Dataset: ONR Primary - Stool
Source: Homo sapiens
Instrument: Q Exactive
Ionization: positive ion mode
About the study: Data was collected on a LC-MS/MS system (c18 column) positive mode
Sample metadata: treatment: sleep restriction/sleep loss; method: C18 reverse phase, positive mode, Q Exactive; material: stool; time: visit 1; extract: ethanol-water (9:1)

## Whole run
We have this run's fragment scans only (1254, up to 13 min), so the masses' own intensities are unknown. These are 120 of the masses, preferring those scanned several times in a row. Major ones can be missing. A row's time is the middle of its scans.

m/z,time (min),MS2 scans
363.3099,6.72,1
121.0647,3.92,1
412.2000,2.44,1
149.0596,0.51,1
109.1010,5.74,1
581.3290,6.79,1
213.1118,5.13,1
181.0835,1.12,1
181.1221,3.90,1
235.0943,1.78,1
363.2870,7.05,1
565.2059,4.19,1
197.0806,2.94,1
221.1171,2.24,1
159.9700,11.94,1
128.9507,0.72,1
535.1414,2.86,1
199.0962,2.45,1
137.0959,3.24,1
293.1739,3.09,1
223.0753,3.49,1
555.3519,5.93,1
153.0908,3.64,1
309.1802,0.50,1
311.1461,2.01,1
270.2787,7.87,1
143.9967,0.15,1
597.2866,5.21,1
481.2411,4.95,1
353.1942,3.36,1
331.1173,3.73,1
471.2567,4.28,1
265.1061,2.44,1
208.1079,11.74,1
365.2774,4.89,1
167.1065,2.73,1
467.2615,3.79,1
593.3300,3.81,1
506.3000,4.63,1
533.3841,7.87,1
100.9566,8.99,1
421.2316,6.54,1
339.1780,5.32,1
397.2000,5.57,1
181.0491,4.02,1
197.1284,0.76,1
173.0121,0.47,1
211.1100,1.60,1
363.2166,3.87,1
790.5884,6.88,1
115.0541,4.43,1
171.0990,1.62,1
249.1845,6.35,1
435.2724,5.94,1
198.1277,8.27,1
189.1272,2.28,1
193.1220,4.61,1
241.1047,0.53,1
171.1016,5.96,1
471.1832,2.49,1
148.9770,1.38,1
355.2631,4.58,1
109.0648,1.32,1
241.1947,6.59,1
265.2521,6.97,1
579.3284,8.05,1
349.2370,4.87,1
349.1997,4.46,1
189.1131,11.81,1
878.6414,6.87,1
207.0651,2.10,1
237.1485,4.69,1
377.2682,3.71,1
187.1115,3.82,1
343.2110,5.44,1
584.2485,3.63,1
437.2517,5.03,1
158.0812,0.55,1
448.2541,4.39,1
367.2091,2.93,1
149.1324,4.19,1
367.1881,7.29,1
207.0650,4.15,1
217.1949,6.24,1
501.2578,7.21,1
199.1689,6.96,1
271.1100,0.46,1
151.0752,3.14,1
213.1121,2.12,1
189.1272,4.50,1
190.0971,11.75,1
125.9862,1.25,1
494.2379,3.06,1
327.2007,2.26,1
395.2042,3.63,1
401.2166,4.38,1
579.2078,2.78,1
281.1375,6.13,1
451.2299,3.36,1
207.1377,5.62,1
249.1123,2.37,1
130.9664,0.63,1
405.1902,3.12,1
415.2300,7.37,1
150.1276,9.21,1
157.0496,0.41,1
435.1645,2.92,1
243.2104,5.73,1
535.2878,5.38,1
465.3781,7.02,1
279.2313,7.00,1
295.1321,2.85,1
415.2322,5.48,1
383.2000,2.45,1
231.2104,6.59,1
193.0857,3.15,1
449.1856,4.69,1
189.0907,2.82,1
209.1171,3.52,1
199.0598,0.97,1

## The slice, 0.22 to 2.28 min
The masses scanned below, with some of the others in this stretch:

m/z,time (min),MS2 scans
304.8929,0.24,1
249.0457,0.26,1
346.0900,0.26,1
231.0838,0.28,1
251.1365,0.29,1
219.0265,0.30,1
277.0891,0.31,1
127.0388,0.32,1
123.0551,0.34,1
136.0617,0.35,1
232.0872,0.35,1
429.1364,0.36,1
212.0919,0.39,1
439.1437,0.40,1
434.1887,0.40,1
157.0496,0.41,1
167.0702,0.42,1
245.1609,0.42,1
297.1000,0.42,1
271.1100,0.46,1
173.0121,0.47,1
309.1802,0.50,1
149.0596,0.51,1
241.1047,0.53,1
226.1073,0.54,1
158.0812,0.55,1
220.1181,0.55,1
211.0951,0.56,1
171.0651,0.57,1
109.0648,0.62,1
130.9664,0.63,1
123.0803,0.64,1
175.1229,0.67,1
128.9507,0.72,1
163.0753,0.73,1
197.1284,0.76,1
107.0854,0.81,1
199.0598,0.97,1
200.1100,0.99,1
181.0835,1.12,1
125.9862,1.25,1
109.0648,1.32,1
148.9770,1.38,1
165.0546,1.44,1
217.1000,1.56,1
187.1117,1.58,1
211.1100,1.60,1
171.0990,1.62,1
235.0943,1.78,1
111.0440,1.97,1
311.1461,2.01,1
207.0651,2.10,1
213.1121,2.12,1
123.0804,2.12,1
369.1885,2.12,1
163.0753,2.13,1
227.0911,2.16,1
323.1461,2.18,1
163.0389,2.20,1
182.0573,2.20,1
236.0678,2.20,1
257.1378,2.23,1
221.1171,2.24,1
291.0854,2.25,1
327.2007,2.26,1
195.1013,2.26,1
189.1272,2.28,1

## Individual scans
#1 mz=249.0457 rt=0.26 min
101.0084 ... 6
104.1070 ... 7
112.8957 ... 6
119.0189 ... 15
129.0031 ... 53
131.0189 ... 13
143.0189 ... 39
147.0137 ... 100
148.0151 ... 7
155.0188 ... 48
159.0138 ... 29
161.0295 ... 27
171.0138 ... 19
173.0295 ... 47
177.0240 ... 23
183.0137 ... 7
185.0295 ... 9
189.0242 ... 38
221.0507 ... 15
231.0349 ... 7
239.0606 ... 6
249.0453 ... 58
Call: Losses from the precursor: CO to 221.0507, C2H4O2 to 189.0242. No confident formula. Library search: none.

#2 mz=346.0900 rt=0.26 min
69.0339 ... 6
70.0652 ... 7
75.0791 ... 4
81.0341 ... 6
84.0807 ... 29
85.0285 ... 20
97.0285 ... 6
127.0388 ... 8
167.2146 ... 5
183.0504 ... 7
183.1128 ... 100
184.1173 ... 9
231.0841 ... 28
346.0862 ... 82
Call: By mass alone: 127.0388 C6H7O3+, 97.0285 C5H5O2+, 85.0285 C4H5O2+, 84.0807 C5H10N+, 70.0652 C4H8N+, 69.0339 C4H5O+. Often a marker: 84.0807 (lysine or pipecolate immonium); isomers are possible. No confident formula. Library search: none.

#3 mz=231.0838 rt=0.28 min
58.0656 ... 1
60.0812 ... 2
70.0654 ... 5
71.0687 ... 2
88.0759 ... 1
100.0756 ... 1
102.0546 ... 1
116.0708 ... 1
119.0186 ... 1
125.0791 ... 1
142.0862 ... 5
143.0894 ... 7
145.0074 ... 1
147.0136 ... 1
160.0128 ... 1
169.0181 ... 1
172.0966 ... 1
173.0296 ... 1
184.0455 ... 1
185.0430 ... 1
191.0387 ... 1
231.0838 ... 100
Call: Likely inorganic or metal-containing ion. A better scan would help confirm this.

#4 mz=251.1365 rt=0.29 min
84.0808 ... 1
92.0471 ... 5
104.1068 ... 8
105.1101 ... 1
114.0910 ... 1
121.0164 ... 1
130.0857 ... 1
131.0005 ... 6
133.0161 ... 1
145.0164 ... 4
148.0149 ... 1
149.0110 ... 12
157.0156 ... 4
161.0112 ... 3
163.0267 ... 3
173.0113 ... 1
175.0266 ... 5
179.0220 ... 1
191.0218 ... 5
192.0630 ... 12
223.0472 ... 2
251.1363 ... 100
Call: Ion formula C11H20N2NaO3+; adduct and structure open. Another ion of the same compound would help confirm this.

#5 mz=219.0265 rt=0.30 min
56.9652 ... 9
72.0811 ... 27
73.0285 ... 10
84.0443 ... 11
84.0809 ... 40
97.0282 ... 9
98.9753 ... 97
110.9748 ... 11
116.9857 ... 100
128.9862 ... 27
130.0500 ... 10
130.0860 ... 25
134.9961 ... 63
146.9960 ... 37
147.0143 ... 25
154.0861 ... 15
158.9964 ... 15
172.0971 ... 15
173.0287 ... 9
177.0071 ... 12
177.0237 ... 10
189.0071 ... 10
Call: By mass alone: 130.0500 C5H8NO3+, 97.0282 C5H5O2+, 84.0443 C4H6NO+, 73.0285 C3H5O2+. No confident formula. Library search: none.

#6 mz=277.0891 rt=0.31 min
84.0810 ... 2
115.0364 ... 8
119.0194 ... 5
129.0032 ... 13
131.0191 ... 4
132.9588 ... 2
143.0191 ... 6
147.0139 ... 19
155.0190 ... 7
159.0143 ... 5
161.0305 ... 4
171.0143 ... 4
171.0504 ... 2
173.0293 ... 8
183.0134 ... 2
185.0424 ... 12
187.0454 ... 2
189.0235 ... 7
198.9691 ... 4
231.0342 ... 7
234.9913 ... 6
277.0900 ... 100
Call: Losses from the precursor: C6H10O5 to 115.0364. By mass alone: 84.0810 C5H10N+. No confident formula. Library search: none.

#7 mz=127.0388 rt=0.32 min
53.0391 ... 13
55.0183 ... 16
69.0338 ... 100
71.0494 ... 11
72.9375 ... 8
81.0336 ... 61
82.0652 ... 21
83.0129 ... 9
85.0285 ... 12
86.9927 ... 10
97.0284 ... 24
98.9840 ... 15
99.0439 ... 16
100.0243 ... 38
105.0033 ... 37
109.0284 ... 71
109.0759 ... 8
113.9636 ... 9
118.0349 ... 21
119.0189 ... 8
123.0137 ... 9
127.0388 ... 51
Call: Ion formula C6H7O3+; adduct and structure open. A better scan would help confirm this.
Peak formulas, by exact mass:
- 53.0391 = C4H5+
- 55.0183 = C3H3O+
- 69.0338 = C4H5O+
- 71.0494 = C4H7O+
- 81.0336 = C5H5O+
- 83.0129 = C4H3O2+
- 85.0285 = C4H5O2+
- 97.0284 = C5H5O2+
- 99.0439 = C5H7O2+
- 109.0284 = C6H5O2+
- 127.0388 = C6H7O3+ (precursor)

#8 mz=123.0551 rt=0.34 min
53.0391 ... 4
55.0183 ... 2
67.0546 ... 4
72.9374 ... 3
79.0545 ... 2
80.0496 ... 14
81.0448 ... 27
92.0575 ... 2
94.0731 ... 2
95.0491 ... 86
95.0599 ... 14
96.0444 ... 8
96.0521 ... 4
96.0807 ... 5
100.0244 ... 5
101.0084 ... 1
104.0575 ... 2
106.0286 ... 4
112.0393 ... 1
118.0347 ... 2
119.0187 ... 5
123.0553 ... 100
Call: Ion formula C6H7N2O+; adduct and structure open.

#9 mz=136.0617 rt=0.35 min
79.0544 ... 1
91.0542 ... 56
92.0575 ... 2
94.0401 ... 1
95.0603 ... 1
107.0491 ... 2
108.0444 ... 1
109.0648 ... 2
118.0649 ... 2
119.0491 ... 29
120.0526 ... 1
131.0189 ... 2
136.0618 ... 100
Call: Ion formula C5H6N5+; adduct and structure open.

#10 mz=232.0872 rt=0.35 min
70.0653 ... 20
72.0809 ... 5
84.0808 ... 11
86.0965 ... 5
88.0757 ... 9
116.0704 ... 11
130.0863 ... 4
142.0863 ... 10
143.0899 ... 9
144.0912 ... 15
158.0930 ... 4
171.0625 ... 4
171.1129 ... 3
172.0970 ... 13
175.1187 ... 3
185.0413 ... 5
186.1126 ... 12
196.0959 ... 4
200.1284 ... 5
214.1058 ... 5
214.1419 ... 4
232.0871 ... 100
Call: By mass alone: 172.0970 C8H14NO3+, 171.1129 C8H15N2O2+. No confident formula. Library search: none.

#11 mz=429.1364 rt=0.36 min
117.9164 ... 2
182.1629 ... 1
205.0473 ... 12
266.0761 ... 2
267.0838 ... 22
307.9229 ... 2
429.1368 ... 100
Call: Tentatively COc1cc(C(O)C(O)CO)cc(OC)c1OC1OC(CO)C(O)C(O)C1O or a related isomer (C17H26O11, [M+Na]+). Class: Organooxygen compounds.
Peak formulas, by exact mass:
- 205.0473 = C9H10NaO4+
- 267.0838 = C11H16NaO6+
- 429.1368 = C17H26NaO11+ (precursor)

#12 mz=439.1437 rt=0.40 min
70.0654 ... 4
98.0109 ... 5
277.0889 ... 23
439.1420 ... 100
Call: Ion formula probably C17H28N4NaO4S2+. Another ion of the same compound would help confirm this.
Peak formulas, by exact mass:
- 70.0654 = C4H8N+
- 98.0109 = C3H2N2O2+•
- 277.0889 = C15H17O3S+
- 439.1420 = C17H28N4NaO4S2+ (precursor)

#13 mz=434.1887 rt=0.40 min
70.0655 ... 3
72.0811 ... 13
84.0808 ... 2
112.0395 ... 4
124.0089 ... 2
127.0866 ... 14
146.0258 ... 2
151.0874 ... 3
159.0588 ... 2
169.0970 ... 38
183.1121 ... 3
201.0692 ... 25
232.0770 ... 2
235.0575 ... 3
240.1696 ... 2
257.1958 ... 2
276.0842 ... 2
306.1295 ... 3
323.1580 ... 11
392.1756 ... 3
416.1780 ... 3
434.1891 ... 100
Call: Ion C17H32N5O4S2+, likely [M+H]+ of C17H31N5O4S2; structure open. Class: Carboxylic acids and derivatives.
Peak formulas, by exact mass:
- 70.0655 = C4H8N+
- 72.0811 = C4H10N+
- 84.0808 = C5H10N+
- 112.0395 = C5H6NO2+
- 127.0866 = C6H11N2O+
- 151.0874 = C8H11N2O+
- 159.0588 = C6H11N2OS+
- 169.0970 = C8H13N2O2+
- 183.1121 = C9H15N2O2+
- 240.1696 = C12H22N3O2+
- 276.0842 = C10H18N3O2S2+
- 306.1295 = C12H24N3O2S2+
- 416.1780 = C17H30N5O3S2+
- 434.1891 = C17H32N5O4S2+ (precursor)

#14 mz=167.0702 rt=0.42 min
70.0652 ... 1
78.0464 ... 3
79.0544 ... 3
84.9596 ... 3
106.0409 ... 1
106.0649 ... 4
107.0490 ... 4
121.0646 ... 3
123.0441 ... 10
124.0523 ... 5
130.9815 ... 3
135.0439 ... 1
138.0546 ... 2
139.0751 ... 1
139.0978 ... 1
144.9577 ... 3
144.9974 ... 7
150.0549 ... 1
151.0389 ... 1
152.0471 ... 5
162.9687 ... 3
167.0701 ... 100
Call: Losses from the precursor: CO to 139.0751, CH4O to 135.0439, CH2O2 to 121.0646, C2H4O2 to 107.0490. By mass alone: 138.0546 C7H8NO2+, 123.0441 C7H7O2+, 121.0646 C8H9O+, 107.0490 C7H7O+, 106.0649 C7H8N+, 79.0544 C6H7+. No confident formula. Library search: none.

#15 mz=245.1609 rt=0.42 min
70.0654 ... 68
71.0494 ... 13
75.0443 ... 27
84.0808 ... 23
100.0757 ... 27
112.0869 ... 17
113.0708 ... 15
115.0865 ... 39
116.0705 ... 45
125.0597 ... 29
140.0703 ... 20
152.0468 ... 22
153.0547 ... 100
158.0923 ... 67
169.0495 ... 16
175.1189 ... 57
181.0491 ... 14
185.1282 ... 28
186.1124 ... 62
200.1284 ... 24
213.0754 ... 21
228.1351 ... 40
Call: Tentatively C4:0 N-Acyl Arginine, CCCC(=O)NC(CCCNC(=N)N)C(=O)O or a related isomer (C10H20N4O3, [M+H]+). The candidate was generated in silico. Class: Carboxylic acids and derivatives.
Peak formulas, by exact mass:
- 70.0654 = C4H8N+
- 71.0494 = C4H7O+
- 75.0443 = C3H7O2+
- 84.0808 = C5H10N+
- 100.0757 = C5H10NO+
- 112.0869 = C5H10N3+
- 113.0708 = C5H9N2O+
- 115.0865 = C5H11N2O+
- 116.0705 = C5H10NO2+
- 125.0597 = C7H9O2+
- 140.0703 = C7H10NO2+
- 158.0923 = C6H12N3O2+
- 175.1189 = C6H15N4O2+
- 185.1282 = C9H17N2O2+
- 186.1124 = C9H16NO3+
- 228.1351 = C10H18N3O3+

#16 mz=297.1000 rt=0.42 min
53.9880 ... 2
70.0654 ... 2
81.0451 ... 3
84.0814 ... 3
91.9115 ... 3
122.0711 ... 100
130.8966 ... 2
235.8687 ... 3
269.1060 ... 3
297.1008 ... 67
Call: Ion formula probably C12H17N4O3S+.
Peak formulas, by exact mass:
- 122.0711 = C6H8N3+
- 297.1008 = C12H17N4O3S+ (precursor)

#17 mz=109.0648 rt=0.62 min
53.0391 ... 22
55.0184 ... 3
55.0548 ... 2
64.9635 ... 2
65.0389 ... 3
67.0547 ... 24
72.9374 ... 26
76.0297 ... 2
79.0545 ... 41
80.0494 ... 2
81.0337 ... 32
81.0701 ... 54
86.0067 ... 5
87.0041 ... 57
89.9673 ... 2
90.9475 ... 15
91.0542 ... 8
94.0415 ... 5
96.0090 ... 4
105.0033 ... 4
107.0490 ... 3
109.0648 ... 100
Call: Ion C7H9O+, likely [M+H]+ of C7H8O; structure open.
Chance of each structure for C7H8O [M+H]+:
- 0.06 2-Allylfuran, C=CCc1ccco1
- 0.04 3-prop-2-enylfuran, C=CCc1ccoc1
- 0.90 not listed
Peak formulas, by exact mass:
- 53.0391 = C4H5+
- 55.0184 = C3H3O+
- 65.0389 = C5H5+
- 67.0547 = C5H7+
- 79.0545 = C6H7+
- 81.0337 = C5H5O+
- 81.0701 = C6H9+
- 91.0542 = C7H7+
- 109.0648 = C7H9O+ (precursor)

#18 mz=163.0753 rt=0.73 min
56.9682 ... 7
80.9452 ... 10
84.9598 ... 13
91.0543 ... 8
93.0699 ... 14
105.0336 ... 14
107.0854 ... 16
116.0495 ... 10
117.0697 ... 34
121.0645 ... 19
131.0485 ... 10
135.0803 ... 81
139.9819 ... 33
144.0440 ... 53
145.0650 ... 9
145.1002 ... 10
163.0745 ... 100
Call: Ion C10H11O2+, likely [M+H]+ of C10H10O2; structure open.
Peak formulas, by exact mass:
- 91.0543 = C7H7+
- 93.0699 = C7H9+
- 105.0336 = C7H5O+
- 107.0854 = C8H11+
- 117.0697 = C9H9+
- 121.0645 = C8H9O+
- 131.0485 = C9H7O+
- 135.0803 = C9H11O+
- 145.0650 = C10H9O+
- 163.0745 = C10H11O2+ (precursor)

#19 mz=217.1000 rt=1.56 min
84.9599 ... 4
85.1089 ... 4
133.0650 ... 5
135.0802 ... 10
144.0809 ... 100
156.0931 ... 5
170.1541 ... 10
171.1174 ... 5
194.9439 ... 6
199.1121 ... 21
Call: No confident formula. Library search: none.

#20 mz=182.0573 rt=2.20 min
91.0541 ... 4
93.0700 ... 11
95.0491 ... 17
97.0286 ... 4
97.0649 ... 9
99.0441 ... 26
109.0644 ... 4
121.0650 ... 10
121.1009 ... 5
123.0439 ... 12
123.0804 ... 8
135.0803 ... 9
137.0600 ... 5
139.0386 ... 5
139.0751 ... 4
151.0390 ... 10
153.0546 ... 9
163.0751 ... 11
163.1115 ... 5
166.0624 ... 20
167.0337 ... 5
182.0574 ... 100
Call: By mass alone: 153.0546 C8H9O3+, 139.0386 C7H7O3+, 137.0600 C8H9O2+, 123.0439 C7H7O2+, 121.0650 C8H9O+, 109.0644 C7H9O+, 99.0441 C5H7O2+, 97.0286 C5H5O2+, 91.0541 C7H7+. Often a marker: 91.0541 (benzyl or tropylium); isomers are possible. Candidate ion formulas, none certain: C5H13NO4P+, score 0.22. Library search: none.

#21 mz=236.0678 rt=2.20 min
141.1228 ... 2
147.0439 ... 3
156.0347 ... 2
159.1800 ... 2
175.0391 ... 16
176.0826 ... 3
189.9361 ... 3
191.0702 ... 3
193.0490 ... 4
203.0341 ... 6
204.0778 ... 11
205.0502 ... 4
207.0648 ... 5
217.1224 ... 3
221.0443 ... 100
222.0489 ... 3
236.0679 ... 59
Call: Ion formula probably C13H11NNaO2+. Another ion of the same compound would help confirm this.
Peak formulas, by exact mass:
- 175.0391 = C11H6NNa+•
- 221.0443 = C12H8NNaO2+•
- 236.0679 = C13H11NNaO2+ (precursor)

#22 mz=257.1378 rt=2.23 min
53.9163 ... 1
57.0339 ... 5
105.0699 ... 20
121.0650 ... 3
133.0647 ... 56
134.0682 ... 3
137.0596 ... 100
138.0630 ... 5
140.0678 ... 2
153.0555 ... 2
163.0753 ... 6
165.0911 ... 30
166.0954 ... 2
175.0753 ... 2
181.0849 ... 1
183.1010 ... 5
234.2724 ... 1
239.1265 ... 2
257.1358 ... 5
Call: Tentatively 2-[4-(3-Hydroxypropyl)-2-methoxyphenoxy]-1,3-propanediol, COc1cc(CCCO)ccc1OC(CO)CO (C13H20O5, [M+H]+). Class: Phenol ethers.
Chance of each structure for C13H20O5 [M+H]+:
- 0.65 2-[4-(3-Hydroxypropyl)-2-methoxyphenoxy]-1,3-propanediol, COc1cc(CCCO)ccc1OC(CO)CO
- 0.35 not listed
Peak formulas, by exact mass:
- 57.0339 = C3H5O+
- 105.0699 = C8H9+
- 133.0647 = C9H9O+
- 137.0596 = C8H9O2+
- 163.0753 = C10H11O2+
- 165.0911 = C10H13O2+
- 183.1010 = C10H15O3+
- 257.1358 = C13H21O5+ (precursor)

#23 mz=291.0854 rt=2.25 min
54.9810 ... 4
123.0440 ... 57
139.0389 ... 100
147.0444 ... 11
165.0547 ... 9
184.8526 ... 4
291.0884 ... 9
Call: [M+H]+ of C15H14O6, probably epicatechin, Oc1cc(O)c2c(c1)OC(c1ccc(O)c(O)c1)C(O)C2. Class: Flavonoids.
Chance of each structure for C15H14O6 [M+H]+:
- 0.83 epicatechin, Oc1cc(O)c2c(c1)OC(c1ccc(O)c(O)c1)C(O)C2
- 0.17 not listed
Peak formulas, by exact mass:
- 123.0440 = C7H7O2+
- 139.0389 = C7H7O3+
- 147.0444 = C9H7O2+
- 165.0547 = C9H9O3+
- 291.0884 = C15H15O6+ (precursor)

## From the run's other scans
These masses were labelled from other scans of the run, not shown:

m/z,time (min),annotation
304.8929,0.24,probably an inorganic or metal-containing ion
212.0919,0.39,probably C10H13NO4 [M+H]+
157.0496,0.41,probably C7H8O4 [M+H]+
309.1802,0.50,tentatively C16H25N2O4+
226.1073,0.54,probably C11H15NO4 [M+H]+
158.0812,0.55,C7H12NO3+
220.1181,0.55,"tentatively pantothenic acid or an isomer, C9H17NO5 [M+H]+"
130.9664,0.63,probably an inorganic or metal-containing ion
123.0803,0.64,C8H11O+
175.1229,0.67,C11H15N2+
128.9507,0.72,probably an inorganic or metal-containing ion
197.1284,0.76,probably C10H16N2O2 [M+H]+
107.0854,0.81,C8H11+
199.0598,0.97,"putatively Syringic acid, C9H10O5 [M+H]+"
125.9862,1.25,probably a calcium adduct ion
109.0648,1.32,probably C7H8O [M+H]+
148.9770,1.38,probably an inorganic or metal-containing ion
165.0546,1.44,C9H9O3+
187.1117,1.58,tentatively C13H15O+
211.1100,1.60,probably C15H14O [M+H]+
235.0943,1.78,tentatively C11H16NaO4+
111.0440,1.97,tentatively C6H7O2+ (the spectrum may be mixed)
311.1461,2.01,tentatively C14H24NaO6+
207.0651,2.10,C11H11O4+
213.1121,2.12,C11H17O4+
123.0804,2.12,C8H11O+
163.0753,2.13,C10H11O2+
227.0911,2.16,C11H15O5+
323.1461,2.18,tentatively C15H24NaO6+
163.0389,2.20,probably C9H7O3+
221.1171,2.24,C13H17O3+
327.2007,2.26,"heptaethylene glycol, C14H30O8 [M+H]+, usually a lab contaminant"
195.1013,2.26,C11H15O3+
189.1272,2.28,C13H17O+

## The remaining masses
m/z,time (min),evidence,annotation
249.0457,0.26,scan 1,unknown
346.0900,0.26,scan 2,unknown
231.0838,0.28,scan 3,probably an inorganic or metal-containing ion
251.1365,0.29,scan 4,probably C11H20N2NaO3+
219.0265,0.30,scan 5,unknown
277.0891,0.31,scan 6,unknown
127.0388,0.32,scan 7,probably C6H7O3+
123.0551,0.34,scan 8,probably C6H7N2O+
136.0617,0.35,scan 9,probably C5H6N5+
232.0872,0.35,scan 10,unknown
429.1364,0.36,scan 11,"tentatively COc1cc(C(O)C(O)CO)cc(OC)c1OC1OC(CO)C(O)C(O)C1O or an isomer, C17H26O11 [M+Na]+"
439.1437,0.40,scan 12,tentatively C17H28N4NaO4S2+
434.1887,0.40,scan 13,probably C17H31N5O4S2 [M+H]+
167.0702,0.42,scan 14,unknown
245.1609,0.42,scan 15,"tentatively C4:0 N-Acyl Arginine or an isomer, C10H20N4O3 [M+H]+"
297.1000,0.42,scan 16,tentatively C12H17N4O3S+
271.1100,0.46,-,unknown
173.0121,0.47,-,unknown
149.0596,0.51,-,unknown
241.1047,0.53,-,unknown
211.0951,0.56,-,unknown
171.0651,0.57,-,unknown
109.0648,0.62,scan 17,probably C7H8O [M+H]+
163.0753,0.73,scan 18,probably C10H10O2 [M+H]+
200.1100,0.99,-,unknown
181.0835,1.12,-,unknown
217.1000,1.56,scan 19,unknown
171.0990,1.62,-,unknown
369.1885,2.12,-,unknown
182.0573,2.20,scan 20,unknown
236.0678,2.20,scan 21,tentatively C13H11NNaO2+
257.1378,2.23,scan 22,"tentatively 2-[4-(3-Hydroxypropyl)-2-methoxyphenoxy]-1,3-propanediol, C13H20O5 [M+H]+"
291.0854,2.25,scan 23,"likely epicatechin, C15H14O6 [M+H]+"